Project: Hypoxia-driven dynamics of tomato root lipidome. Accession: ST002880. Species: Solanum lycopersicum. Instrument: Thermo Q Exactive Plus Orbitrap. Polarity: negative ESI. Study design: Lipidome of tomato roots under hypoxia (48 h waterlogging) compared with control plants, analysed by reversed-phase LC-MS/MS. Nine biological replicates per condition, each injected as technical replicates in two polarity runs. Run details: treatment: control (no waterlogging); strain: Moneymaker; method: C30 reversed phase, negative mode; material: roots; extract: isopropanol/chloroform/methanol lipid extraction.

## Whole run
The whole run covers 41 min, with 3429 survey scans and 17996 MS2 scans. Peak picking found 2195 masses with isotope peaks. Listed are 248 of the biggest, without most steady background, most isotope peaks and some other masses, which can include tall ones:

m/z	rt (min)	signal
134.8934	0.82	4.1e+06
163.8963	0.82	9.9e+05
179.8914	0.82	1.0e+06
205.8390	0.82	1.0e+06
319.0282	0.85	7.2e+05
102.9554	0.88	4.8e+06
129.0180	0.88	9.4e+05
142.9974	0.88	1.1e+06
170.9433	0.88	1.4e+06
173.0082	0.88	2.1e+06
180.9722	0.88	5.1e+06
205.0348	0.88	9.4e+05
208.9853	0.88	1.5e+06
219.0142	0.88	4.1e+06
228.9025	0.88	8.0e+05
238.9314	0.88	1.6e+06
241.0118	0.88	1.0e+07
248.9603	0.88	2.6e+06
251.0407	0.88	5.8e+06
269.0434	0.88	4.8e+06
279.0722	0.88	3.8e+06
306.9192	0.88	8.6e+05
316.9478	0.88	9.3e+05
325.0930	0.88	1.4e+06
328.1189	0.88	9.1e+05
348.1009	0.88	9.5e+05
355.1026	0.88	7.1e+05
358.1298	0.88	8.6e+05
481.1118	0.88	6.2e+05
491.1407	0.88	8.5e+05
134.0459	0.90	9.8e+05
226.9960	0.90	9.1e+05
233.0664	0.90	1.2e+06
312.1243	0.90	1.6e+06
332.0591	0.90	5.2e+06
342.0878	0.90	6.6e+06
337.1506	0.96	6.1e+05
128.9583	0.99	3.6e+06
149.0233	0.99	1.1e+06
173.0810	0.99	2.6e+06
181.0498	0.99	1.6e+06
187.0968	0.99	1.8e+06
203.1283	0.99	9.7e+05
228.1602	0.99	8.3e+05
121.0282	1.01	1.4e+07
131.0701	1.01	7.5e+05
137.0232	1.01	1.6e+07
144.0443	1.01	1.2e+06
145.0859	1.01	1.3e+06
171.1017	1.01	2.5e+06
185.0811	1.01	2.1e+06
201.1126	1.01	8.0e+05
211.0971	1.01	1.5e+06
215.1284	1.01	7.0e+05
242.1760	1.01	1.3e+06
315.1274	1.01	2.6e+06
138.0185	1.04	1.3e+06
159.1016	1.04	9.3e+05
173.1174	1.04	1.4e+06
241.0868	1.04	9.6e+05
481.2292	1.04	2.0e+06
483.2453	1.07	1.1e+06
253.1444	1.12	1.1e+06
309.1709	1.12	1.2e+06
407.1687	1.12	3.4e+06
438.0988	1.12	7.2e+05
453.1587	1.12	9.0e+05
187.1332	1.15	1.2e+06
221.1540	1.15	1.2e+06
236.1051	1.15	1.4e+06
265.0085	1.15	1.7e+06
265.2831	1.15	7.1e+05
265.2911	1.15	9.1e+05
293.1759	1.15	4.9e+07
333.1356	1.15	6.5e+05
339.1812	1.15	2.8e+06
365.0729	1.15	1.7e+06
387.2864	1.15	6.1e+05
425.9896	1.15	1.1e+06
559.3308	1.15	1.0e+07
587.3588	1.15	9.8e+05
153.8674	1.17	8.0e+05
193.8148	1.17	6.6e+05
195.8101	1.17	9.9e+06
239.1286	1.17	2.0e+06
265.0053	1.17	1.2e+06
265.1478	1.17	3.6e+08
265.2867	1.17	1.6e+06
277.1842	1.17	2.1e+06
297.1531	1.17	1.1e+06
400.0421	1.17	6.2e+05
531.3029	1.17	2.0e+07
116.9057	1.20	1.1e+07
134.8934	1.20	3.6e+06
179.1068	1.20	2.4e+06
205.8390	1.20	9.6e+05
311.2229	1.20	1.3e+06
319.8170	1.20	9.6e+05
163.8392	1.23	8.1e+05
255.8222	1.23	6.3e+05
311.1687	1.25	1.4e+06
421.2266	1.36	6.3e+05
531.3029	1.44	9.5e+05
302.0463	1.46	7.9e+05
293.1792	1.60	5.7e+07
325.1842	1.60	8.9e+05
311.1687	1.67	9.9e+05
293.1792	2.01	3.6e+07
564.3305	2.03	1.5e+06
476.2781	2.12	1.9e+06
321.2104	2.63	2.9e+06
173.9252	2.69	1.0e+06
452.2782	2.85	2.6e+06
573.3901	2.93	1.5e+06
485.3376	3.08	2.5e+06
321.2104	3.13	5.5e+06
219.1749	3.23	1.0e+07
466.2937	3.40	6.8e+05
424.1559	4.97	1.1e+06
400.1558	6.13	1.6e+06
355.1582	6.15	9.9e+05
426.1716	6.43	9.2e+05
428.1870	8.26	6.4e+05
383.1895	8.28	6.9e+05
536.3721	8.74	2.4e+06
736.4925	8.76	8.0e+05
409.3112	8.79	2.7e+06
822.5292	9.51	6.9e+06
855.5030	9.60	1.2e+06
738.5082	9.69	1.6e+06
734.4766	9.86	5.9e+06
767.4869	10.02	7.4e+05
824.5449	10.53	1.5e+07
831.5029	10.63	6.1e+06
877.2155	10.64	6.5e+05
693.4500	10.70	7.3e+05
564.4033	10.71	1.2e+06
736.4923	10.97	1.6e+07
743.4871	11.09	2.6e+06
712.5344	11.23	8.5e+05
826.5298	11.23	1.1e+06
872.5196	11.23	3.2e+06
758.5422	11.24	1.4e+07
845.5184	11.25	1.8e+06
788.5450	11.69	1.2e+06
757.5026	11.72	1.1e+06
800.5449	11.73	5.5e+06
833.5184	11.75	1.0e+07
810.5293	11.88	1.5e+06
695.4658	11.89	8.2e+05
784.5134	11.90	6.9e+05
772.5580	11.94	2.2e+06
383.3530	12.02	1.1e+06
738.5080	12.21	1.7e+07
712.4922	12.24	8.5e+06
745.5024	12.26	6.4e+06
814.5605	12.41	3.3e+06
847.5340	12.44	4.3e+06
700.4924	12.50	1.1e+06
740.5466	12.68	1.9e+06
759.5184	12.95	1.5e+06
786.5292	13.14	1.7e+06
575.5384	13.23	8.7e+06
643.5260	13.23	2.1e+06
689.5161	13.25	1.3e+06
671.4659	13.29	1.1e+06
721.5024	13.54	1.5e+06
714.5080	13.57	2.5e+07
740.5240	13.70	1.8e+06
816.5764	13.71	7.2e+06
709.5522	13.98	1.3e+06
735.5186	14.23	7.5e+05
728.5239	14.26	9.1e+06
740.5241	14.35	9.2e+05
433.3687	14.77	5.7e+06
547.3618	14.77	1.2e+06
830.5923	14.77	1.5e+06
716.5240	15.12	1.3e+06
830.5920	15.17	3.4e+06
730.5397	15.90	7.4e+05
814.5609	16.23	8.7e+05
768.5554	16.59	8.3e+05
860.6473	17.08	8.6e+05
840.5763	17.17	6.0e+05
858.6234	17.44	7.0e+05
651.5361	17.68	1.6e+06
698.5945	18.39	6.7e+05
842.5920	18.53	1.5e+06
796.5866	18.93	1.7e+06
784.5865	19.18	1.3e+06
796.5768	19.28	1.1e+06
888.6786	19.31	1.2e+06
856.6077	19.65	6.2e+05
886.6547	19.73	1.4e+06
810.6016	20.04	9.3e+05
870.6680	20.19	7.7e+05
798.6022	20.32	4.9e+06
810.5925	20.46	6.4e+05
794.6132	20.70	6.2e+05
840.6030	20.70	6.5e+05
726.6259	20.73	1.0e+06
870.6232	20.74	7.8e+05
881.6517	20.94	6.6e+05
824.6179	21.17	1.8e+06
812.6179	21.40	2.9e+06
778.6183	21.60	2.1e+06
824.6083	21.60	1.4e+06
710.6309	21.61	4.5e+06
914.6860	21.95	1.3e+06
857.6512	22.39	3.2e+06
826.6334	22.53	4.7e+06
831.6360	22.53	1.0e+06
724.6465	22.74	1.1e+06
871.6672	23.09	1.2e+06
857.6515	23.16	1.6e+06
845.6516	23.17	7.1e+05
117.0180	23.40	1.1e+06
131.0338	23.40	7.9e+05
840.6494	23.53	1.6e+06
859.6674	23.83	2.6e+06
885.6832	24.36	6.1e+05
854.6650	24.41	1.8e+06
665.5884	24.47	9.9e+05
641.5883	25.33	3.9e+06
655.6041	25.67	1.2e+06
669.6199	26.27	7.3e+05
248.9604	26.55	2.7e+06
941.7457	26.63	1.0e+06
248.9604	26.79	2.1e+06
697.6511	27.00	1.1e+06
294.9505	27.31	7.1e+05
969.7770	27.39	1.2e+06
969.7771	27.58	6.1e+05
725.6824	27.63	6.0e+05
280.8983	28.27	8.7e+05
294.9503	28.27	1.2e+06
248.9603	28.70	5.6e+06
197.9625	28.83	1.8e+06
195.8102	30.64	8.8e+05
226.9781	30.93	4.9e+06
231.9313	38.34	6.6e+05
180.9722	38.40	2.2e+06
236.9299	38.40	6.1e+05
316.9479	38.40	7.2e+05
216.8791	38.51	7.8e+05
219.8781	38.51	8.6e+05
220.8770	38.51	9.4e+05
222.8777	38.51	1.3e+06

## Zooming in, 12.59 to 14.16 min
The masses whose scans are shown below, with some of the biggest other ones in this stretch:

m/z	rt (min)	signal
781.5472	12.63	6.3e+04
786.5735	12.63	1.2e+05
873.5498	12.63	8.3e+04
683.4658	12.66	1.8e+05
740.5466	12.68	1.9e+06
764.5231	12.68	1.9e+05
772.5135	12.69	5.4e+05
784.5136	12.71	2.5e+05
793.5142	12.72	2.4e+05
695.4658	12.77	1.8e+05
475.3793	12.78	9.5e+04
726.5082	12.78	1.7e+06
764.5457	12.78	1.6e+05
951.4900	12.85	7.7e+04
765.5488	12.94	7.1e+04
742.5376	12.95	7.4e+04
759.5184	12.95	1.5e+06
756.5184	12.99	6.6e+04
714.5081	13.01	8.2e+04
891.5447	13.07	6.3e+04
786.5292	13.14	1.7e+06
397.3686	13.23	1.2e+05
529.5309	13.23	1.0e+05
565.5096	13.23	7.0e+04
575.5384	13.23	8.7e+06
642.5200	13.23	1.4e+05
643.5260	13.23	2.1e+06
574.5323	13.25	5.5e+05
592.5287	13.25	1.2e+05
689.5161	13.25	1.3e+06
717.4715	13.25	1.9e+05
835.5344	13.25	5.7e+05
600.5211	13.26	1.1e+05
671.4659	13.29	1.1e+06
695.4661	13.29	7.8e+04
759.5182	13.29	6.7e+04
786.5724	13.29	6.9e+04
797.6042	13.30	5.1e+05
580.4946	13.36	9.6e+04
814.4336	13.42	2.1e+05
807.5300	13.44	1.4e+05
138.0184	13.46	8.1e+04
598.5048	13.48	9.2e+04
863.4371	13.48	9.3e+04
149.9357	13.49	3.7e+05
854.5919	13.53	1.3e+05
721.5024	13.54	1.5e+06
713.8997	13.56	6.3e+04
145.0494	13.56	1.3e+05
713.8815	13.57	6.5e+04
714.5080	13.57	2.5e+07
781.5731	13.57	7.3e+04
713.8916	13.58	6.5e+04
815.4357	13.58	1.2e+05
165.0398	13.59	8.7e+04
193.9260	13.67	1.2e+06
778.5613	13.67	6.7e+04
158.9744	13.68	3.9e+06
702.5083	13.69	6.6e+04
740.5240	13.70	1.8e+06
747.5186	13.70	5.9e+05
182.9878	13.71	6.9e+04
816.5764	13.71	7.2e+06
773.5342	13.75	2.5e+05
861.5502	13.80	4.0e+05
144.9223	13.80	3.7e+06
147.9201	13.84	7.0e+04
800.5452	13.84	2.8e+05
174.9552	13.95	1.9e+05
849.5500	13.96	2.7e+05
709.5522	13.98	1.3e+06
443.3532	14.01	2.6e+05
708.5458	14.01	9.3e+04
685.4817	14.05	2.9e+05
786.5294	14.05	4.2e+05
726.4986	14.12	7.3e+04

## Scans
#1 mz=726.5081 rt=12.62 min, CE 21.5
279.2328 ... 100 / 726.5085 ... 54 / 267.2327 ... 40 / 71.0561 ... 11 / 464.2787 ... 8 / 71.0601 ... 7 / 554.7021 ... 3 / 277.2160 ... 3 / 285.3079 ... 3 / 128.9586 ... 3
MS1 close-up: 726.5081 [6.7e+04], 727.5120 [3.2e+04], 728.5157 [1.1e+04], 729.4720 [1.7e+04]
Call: Likely formula C40H74NO8P ([M-H]-, ion C40H73NO8P-). Confidence 0.98.
Peak assignments:
726.5085 C40H73NO8P- precursor
464.2787 C22H43NO7P-
279.2328 C18H31O2-
267.2327 C17H31O2-

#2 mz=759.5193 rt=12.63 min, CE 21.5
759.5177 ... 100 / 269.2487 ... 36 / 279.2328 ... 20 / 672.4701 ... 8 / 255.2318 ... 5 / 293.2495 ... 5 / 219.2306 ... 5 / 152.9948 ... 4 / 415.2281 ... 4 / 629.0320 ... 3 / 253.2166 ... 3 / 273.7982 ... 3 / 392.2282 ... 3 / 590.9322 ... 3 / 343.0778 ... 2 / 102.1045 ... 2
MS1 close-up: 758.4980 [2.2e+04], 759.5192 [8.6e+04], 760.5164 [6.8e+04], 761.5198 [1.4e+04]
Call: [M-H]- of PG 17:0_18:2, C41H77O10P (rule-based lipid annotation).
Peak assignments:
759.5177 C41H76O10P- precursor
415.2281 C28H31O3-
279.2328 C18H31O2-
269.2487 C17H33O2-
253.2166 C16H29O2-
152.9948 C3H6O5P-

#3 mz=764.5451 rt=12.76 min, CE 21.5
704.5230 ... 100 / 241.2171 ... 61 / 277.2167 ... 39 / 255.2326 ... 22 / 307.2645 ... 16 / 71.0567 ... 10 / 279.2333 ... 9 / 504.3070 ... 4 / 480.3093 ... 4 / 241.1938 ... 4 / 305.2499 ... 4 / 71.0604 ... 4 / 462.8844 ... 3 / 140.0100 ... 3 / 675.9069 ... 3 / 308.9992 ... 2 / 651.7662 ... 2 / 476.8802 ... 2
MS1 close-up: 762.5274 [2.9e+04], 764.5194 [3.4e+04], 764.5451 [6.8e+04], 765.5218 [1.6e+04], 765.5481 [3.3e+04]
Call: Fragments are those of a phosphatidylcholine. Mass fits PC 15:0_16:0, C39H78NO8P, as [M+HCOO]-. Branching and the place of the chain on the backbone are not determined.
Peak assignments:
704.5230 C38H75NO8P- (loss of C2H4O2)
480.3093 C23H47NO7P-
307.2645 C20H35O2-
279.2333 C18H31O2-
277.2167 C18H29O2-
255.2326 C16H31O2-
241.2171 C15H29O2-

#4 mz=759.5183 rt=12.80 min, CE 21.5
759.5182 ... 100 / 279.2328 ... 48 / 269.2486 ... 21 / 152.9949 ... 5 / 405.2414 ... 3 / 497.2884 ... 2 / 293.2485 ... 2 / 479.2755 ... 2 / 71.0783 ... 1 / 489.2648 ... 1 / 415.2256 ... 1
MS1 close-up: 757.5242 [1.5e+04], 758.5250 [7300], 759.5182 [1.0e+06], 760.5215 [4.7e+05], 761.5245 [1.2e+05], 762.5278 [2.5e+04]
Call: PG 17:0_18:2, C41H77O10P, [M-H]-; phosphatidylglycerol (or its isomer BMP) by its class-specific fragments. Double-bond positions are not determined.
Peak assignments:
759.5182 C41H76O10P- precursor
497.2884 C23H46O9P-
405.2414 C20H38O6P-
293.2485 C19H33O2-
279.2328 C18H31O2-
269.2486 C17H33O2-
152.9949 C3H6O5P-

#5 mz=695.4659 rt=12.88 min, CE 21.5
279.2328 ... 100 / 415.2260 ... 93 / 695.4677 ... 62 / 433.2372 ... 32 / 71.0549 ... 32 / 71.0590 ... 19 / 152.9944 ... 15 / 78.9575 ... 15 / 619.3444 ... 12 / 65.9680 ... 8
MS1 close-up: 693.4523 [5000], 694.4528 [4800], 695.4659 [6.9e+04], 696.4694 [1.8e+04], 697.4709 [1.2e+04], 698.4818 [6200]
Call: [M-H]- of PA 18:2_18:2, C39H69O8P (rule-based lipid annotation). Double-bond positions are not determined.
Peak assignments:
695.4677 C39H68O8P- precursor
415.2260 C21H36O6P-
279.2328 C18H31O2-

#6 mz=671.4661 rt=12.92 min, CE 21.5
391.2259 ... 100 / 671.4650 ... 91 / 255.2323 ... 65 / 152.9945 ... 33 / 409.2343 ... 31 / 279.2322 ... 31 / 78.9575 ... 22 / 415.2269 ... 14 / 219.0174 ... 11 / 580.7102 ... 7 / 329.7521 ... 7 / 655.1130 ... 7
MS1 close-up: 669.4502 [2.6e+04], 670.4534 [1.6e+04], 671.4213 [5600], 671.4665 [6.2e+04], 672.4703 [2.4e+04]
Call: Fragments are those of a phosphatidic acid. Mass fits PA 16:0_18:2, C37H69O8P, as [M-H]-. Double-bond positions are not determined.
Peak assignments:
671.4650 C37H68O8P- precursor
391.2259 C19H36O6P-
279.2322 C18H31O2-
255.2323 C16H31O2-

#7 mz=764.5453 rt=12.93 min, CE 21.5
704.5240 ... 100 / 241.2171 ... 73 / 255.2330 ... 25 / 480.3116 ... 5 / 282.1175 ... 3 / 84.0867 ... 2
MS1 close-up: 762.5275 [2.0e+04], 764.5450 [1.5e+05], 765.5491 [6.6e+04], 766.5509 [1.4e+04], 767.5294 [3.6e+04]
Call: Lipid: PC 15:0_16:0 (C39H78NO8P, [M+HCOO]-).
Peak assignments:
704.5240 C38H75NO8P- (loss of C2H4O2)
255.2330 C16H31O2-
241.2171 C15H29O2-

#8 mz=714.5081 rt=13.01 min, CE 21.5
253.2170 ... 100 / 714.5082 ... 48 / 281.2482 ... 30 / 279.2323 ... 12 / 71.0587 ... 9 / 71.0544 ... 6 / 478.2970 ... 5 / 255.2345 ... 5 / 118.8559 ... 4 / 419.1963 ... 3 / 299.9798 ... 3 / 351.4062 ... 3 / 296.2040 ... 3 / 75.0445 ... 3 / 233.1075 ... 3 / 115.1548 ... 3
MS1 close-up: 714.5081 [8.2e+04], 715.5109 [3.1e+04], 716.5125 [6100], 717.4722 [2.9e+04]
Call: Likely formula C39H74NO8P ([M-H]-, ion C39H73NO8P-). Confidence 0.97.
Peak assignments:
714.5082 C39H73NO8P- precursor
281.2482 C18H33O2-
279.2323 C18H31O2-
253.2170 C16H29O2-

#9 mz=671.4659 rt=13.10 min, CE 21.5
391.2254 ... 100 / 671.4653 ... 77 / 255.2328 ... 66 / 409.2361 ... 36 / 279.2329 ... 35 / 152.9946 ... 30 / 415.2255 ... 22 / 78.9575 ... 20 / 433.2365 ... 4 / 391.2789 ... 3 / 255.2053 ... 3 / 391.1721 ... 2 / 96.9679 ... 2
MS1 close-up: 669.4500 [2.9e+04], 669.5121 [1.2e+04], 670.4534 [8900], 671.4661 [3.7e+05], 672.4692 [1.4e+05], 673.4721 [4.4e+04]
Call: [M-H]- of PA 16:0_18:2, C37H69O8P (rule-based lipid annotation). Double-bond positions are not determined.
Peak assignments:
671.4653 C37H68O8P- precursor
415.2255 C21H36O6P-
409.2361 C19H38O7P-
391.2254 C19H36O6P-
279.2329 C18H31O2-
255.2328 C16H31O2-

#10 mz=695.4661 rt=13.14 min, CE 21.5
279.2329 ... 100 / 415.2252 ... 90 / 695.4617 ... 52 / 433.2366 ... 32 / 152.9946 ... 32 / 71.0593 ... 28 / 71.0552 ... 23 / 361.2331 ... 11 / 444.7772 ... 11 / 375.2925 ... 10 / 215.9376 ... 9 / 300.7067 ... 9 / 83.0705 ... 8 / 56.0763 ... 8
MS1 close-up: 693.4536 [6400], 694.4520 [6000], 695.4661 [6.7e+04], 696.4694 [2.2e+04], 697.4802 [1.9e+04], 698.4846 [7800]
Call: The fragments point to phosphatidic acid: PA 18:2_18:2, C39H69O8P, [M-H]-. Chain lengths come from the fragments; sn-positions and double-bond positions are open.
Peak assignments:
695.4617 C39H68O8P- precursor
433.2366 C21H38O7P-
415.2252 C21H36O6P-
279.2329 C18H31O2-

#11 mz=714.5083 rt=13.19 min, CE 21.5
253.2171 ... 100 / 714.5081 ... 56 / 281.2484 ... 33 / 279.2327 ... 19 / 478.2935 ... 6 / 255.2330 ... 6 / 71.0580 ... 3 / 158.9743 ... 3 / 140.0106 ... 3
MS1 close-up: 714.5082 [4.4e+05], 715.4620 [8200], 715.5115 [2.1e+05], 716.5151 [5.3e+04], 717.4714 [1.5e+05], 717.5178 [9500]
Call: Level 3: PE 16:1_18:1 | C39H74NO8P | [M-H]-.
Peak assignments:
714.5081 C39H73NO8P- precursor
478.2935 C23H45NO7P-
281.2484 C18H33O2-
279.2327 C18H31O2-
255.2330 C16H31O2-
253.2171 C16H29O2-

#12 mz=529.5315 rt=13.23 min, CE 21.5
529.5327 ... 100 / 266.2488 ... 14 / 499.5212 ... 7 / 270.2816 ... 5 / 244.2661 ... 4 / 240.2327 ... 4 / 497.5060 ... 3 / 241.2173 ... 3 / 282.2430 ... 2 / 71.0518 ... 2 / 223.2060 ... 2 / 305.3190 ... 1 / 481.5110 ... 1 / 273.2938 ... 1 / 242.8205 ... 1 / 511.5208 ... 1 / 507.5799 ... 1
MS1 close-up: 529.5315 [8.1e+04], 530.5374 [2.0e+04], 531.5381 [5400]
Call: Neutral losses: CH2O to 499.5212, CH4O to 497.5060.

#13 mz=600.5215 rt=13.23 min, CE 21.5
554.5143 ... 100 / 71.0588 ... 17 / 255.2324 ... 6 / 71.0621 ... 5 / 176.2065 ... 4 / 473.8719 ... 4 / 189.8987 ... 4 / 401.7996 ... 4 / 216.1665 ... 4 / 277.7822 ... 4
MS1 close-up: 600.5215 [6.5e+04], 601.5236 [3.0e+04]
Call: Composition C35H70NO6-; not identified further. This scan alone may not settle the call. Confidence 0.95.
Peak assignments:
554.5143 C34H68NO4- (loss of CH2O2)
255.2324 C16H31O2-

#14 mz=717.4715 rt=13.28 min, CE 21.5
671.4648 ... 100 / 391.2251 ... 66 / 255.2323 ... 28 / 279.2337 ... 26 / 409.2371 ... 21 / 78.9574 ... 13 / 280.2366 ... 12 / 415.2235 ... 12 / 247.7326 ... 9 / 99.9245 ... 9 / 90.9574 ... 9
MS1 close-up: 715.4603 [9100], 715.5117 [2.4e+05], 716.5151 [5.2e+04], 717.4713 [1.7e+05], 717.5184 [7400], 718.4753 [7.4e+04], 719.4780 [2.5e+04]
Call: This mass peaks at the same time as that of scan 6, and the two masses fit one molecule, C37H69O8P, as [M-H]- there and [M+HCOO]- here. The ion is then C38H70O10P-.
Peak assignments:
671.4648 C37H68O8P- (loss of CH2O2)
391.2251 C19H36O6P-
279.2337 C18H31O2-
255.2323 C16H31O2-

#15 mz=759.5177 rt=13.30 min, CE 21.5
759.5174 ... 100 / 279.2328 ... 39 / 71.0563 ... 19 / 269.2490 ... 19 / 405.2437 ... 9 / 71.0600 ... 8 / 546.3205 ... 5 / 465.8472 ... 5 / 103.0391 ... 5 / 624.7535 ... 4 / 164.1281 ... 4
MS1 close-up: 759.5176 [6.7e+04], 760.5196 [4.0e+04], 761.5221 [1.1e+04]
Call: Likely formula C41H77O10P ([M-H]-, ion C41H76O10P-). Confidence 0.97.
Peak assignments:
759.5174 C41H76O10P- precursor
405.2437 C27H33O3-
279.2328 C18H31O2-
269.2490 C17H33O2-
103.0391 C4H7O3-

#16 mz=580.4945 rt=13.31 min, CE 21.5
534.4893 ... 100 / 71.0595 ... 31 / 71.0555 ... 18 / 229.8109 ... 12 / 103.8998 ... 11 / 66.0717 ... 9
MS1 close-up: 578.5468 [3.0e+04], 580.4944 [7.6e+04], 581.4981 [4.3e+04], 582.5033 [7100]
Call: Composition C35H66NO5-; not identified further. Confidence 0.97.
Peak assignments:
534.4893 C34H64NO3- (loss of CH2O2)

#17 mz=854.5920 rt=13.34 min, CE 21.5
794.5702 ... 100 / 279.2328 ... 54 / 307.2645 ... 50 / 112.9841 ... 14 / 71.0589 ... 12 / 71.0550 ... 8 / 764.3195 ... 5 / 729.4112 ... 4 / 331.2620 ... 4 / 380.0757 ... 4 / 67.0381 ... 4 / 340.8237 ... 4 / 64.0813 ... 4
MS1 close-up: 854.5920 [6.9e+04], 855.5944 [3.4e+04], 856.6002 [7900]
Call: [M+HCOO]- of PC 18:2_20:2, C46H84NO8P (rule-based lipid annotation). Double-bond positions are not determined.
Peak assignments:
794.5702 C45H81NO8P- (loss of C2H4O2)
307.2645 C20H35O2-
279.2328 C18H31O2-

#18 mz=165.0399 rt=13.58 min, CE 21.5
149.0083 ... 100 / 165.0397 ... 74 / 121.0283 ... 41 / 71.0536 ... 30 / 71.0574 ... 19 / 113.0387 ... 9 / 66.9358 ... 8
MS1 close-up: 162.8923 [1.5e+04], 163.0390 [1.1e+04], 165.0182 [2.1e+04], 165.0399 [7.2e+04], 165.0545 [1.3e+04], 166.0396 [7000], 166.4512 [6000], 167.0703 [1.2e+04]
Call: Tentative composition C5H9O6-. Confidence 0.72.
Peak assignments:
165.0397 C5H9O6- precursor
149.0083 C4H5O6- (loss of CH4)

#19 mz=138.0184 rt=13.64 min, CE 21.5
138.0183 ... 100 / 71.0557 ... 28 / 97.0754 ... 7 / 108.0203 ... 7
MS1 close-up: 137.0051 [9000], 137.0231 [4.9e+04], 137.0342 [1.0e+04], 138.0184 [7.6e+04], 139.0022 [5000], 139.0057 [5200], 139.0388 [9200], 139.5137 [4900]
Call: Likely inorganic or metal-containing ion. This scan alone may not settle the call. Confidence 0.78.

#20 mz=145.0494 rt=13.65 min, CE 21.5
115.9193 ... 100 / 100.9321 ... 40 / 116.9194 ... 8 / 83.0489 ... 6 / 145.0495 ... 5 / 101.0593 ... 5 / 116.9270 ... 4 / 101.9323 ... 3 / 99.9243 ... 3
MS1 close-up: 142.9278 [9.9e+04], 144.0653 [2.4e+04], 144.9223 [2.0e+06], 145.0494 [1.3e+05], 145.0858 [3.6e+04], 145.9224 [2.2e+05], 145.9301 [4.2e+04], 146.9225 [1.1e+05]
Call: Likely inorganic or metal-containing ion. Confidence 0.80. The spectrum may be mixed.

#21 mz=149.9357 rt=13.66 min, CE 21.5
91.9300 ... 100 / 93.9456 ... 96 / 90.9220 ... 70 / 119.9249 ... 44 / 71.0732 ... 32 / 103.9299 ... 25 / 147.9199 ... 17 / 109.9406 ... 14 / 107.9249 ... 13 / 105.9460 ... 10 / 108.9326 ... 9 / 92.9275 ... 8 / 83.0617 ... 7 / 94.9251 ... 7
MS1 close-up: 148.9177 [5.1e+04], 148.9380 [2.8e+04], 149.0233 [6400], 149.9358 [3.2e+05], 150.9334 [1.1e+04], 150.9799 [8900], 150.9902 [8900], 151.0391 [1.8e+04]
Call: Likely inorganic or metal-containing ion. Confidence 0.80.

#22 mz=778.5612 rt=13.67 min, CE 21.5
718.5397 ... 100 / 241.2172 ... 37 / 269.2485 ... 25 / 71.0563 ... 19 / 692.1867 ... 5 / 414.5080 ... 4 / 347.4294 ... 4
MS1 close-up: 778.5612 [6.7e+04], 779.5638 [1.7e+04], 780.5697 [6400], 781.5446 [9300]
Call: phosphatidylcholine; PC 15:0_17:0; C40H80NO8P; [M+HCOO]-.
Peak assignments:
718.5397 C39H77NO8P- (loss of C2H4O2)
269.2485 C17H33O2-
241.2172 C15H29O2-

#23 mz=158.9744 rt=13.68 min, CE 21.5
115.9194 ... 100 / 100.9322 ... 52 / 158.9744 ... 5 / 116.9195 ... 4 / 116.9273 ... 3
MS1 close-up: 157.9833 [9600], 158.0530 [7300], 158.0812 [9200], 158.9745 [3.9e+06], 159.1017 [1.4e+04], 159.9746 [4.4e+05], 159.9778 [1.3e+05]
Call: Likely inorganic or metal-containing ion. Confidence 0.80.

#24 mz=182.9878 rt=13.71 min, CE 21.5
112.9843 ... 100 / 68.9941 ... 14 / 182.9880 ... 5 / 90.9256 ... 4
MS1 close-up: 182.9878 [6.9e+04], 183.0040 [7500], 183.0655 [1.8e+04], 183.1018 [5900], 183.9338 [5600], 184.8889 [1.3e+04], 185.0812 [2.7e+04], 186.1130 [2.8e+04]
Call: Likely inorganic or metal-containing ion. This scan alone may not settle the call. Confidence 0.78.

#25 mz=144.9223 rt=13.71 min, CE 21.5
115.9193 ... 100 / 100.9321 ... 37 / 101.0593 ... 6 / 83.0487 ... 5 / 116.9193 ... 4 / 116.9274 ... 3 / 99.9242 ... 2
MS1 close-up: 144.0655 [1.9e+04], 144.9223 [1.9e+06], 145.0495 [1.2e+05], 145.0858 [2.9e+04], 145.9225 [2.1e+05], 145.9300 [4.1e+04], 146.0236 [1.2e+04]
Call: Likely inorganic or metal-containing ion. Confidence 0.80.

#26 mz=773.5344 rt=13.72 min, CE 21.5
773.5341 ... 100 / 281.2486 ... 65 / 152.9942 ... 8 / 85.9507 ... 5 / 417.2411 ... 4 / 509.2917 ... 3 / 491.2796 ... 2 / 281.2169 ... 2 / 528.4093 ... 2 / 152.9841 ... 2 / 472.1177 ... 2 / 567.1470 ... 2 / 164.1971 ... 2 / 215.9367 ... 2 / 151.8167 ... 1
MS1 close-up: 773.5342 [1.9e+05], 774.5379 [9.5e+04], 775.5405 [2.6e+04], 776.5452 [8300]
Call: Tentative composition C42H78O10P-.
Peak assignments:
773.5341 C42H78O10P- precursor
417.2411 C21H38O6P-
281.2486 C18H33O2-

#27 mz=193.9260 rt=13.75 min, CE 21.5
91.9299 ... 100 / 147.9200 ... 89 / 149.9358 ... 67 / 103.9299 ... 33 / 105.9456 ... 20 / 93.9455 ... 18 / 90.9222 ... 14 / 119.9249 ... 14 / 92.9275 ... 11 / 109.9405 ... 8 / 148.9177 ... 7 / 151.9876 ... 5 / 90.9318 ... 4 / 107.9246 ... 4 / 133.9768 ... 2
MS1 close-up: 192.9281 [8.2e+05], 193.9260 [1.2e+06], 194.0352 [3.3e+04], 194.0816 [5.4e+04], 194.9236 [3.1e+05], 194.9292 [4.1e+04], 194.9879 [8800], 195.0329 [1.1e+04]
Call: Likely inorganic or metal-containing ion. Confidence 0.80.

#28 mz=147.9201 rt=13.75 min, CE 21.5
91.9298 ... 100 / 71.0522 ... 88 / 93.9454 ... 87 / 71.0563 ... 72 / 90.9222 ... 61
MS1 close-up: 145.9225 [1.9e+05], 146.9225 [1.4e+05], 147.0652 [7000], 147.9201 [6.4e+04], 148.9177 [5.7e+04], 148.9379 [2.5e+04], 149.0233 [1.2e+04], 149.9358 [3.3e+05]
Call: Likely inorganic or metal-containing ion. This scan alone may not settle the call. Confidence 0.78.

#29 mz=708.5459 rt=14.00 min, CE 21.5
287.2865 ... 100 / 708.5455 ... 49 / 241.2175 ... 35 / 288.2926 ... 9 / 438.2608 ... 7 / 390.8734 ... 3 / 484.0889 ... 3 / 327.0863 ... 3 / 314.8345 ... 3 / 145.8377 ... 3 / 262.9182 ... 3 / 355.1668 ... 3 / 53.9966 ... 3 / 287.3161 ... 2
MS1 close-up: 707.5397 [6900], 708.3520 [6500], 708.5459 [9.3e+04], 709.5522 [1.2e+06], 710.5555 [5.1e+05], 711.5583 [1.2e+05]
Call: Unknown.

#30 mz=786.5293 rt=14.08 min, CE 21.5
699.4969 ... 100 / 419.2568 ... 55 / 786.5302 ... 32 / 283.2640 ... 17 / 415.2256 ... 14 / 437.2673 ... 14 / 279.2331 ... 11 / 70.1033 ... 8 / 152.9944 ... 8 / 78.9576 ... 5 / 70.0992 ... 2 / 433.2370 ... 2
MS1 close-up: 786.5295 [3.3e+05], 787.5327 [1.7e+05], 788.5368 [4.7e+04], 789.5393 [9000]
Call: Composition C42H77NO10P-; not identified further. Confidence 1.00. Likely class: Glycerophospholipids.
Peak assignments:
786.5302 C42H77NO10P- precursor
699.4969 C39H72O8P- (loss of C3H5NO2)
437.2673 C21H42O7P-
419.2568 C21H40O6P-
415.2256 C21H36O6P-
283.2640 C18H35O2-
279.2331 C18H31O2-

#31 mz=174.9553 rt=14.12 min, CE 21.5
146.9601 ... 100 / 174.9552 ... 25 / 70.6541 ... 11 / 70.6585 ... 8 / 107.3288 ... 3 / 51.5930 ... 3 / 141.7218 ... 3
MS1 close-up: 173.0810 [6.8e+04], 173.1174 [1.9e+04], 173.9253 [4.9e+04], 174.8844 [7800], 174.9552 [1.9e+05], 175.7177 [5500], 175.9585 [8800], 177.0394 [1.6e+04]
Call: Likely inorganic or metal-containing ion. This scan alone may not settle the call. Confidence 0.78.

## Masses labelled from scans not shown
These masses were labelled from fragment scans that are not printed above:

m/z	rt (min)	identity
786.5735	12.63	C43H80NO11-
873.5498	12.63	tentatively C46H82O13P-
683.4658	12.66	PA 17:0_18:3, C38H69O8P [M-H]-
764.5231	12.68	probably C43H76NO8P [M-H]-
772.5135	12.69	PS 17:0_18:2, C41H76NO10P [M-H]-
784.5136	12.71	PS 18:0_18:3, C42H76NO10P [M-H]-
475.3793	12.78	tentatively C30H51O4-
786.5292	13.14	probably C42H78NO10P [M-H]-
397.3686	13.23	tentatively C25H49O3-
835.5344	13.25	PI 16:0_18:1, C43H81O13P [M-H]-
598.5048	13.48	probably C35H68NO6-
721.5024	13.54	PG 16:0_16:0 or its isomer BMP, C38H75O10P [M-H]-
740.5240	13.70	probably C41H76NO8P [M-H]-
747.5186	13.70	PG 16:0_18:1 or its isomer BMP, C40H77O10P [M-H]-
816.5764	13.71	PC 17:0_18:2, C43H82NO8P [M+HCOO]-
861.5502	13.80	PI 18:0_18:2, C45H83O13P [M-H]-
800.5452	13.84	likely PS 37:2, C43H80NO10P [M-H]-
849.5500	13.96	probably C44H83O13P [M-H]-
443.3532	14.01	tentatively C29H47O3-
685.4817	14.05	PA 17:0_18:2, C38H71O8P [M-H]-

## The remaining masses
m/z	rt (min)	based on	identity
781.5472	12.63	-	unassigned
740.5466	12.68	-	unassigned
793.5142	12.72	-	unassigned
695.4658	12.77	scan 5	PA 18:2_18:2, C39H69O8P [M-H]-
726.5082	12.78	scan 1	probably C40H74NO8P [M-H]-
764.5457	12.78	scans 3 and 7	PC 15:0_16:0, C39H78NO8P [M+HCOO]-
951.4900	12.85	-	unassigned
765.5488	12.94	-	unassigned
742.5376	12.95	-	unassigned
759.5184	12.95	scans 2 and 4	PG 17:0_18:2 or its isomer BMP, C41H77O10P [M-H]-
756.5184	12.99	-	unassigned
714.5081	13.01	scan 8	probably C39H74NO8P [M-H]-
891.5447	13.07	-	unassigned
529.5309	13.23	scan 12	unassigned
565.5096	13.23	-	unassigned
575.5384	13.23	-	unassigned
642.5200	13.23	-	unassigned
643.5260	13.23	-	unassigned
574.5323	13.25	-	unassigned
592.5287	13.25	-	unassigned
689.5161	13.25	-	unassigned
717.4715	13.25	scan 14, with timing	probably [M+HCOO]- of the molecule that gives 671.4659 (PA 16:0_18:2)
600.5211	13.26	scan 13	probably C35H70NO6-
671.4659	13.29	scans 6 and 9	PA 16:0_18:2, C37H69O8P [M-H]-
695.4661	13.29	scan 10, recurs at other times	PA 18:2_18:2, C39H69O8P [M-H]- (perhaps background, or a peak's tail)
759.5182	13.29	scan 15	probably C41H77O10P [M-H]-
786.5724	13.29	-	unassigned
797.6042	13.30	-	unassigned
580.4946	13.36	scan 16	C35H66NO5-
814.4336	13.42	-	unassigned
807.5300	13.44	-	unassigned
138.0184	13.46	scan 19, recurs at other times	probably an inorganic or metal-containing ion (perhaps background, or a peak's tail)
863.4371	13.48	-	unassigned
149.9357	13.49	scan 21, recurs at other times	probably an inorganic or metal-containing ion (perhaps background, or a peak's tail)
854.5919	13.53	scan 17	PC 18:2_20:2, C46H84NO8P [M+HCOO]-
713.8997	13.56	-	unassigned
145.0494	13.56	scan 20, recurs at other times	probably an inorganic or metal-containing ion (perhaps background, or a peak's tail)
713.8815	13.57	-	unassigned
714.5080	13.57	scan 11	PE 16:1_18:1, C39H74NO8P [M-H]-
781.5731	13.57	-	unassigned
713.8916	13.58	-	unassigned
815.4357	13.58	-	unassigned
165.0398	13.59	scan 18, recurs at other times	tentatively C5H9O6- (perhaps background, or a peak's tail)
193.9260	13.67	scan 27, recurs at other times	probably an inorganic or metal-containing ion (perhaps background, or a peak's tail)
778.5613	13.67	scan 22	PC 15:0_17:0, C40H80NO8P [M+HCOO]-
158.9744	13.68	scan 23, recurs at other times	probably an inorganic or metal-containing ion (perhaps background, or a peak's tail)
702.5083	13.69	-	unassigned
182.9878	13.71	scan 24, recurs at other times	probably an inorganic or metal-containing ion (perhaps background, or a peak's tail)
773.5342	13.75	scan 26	tentatively C42H78O10P-
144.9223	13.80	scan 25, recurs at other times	probably an inorganic or metal-containing ion (perhaps background, or a peak's tail)
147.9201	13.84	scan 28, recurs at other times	probably an inorganic or metal-containing ion (perhaps background, or a peak's tail)
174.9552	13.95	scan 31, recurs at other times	probably an inorganic or metal-containing ion (perhaps background, or a peak's tail)
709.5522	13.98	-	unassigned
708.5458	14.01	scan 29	unassigned
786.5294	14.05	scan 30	C42H77NO10P-
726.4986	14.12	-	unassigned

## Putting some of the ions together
- At 13.29 min, 2 masses probably come from one molecule, PA 16:0_18:2 (C37H69O8P): 671.4659 [M-H]- and 717.4715 [M+HCOO]-.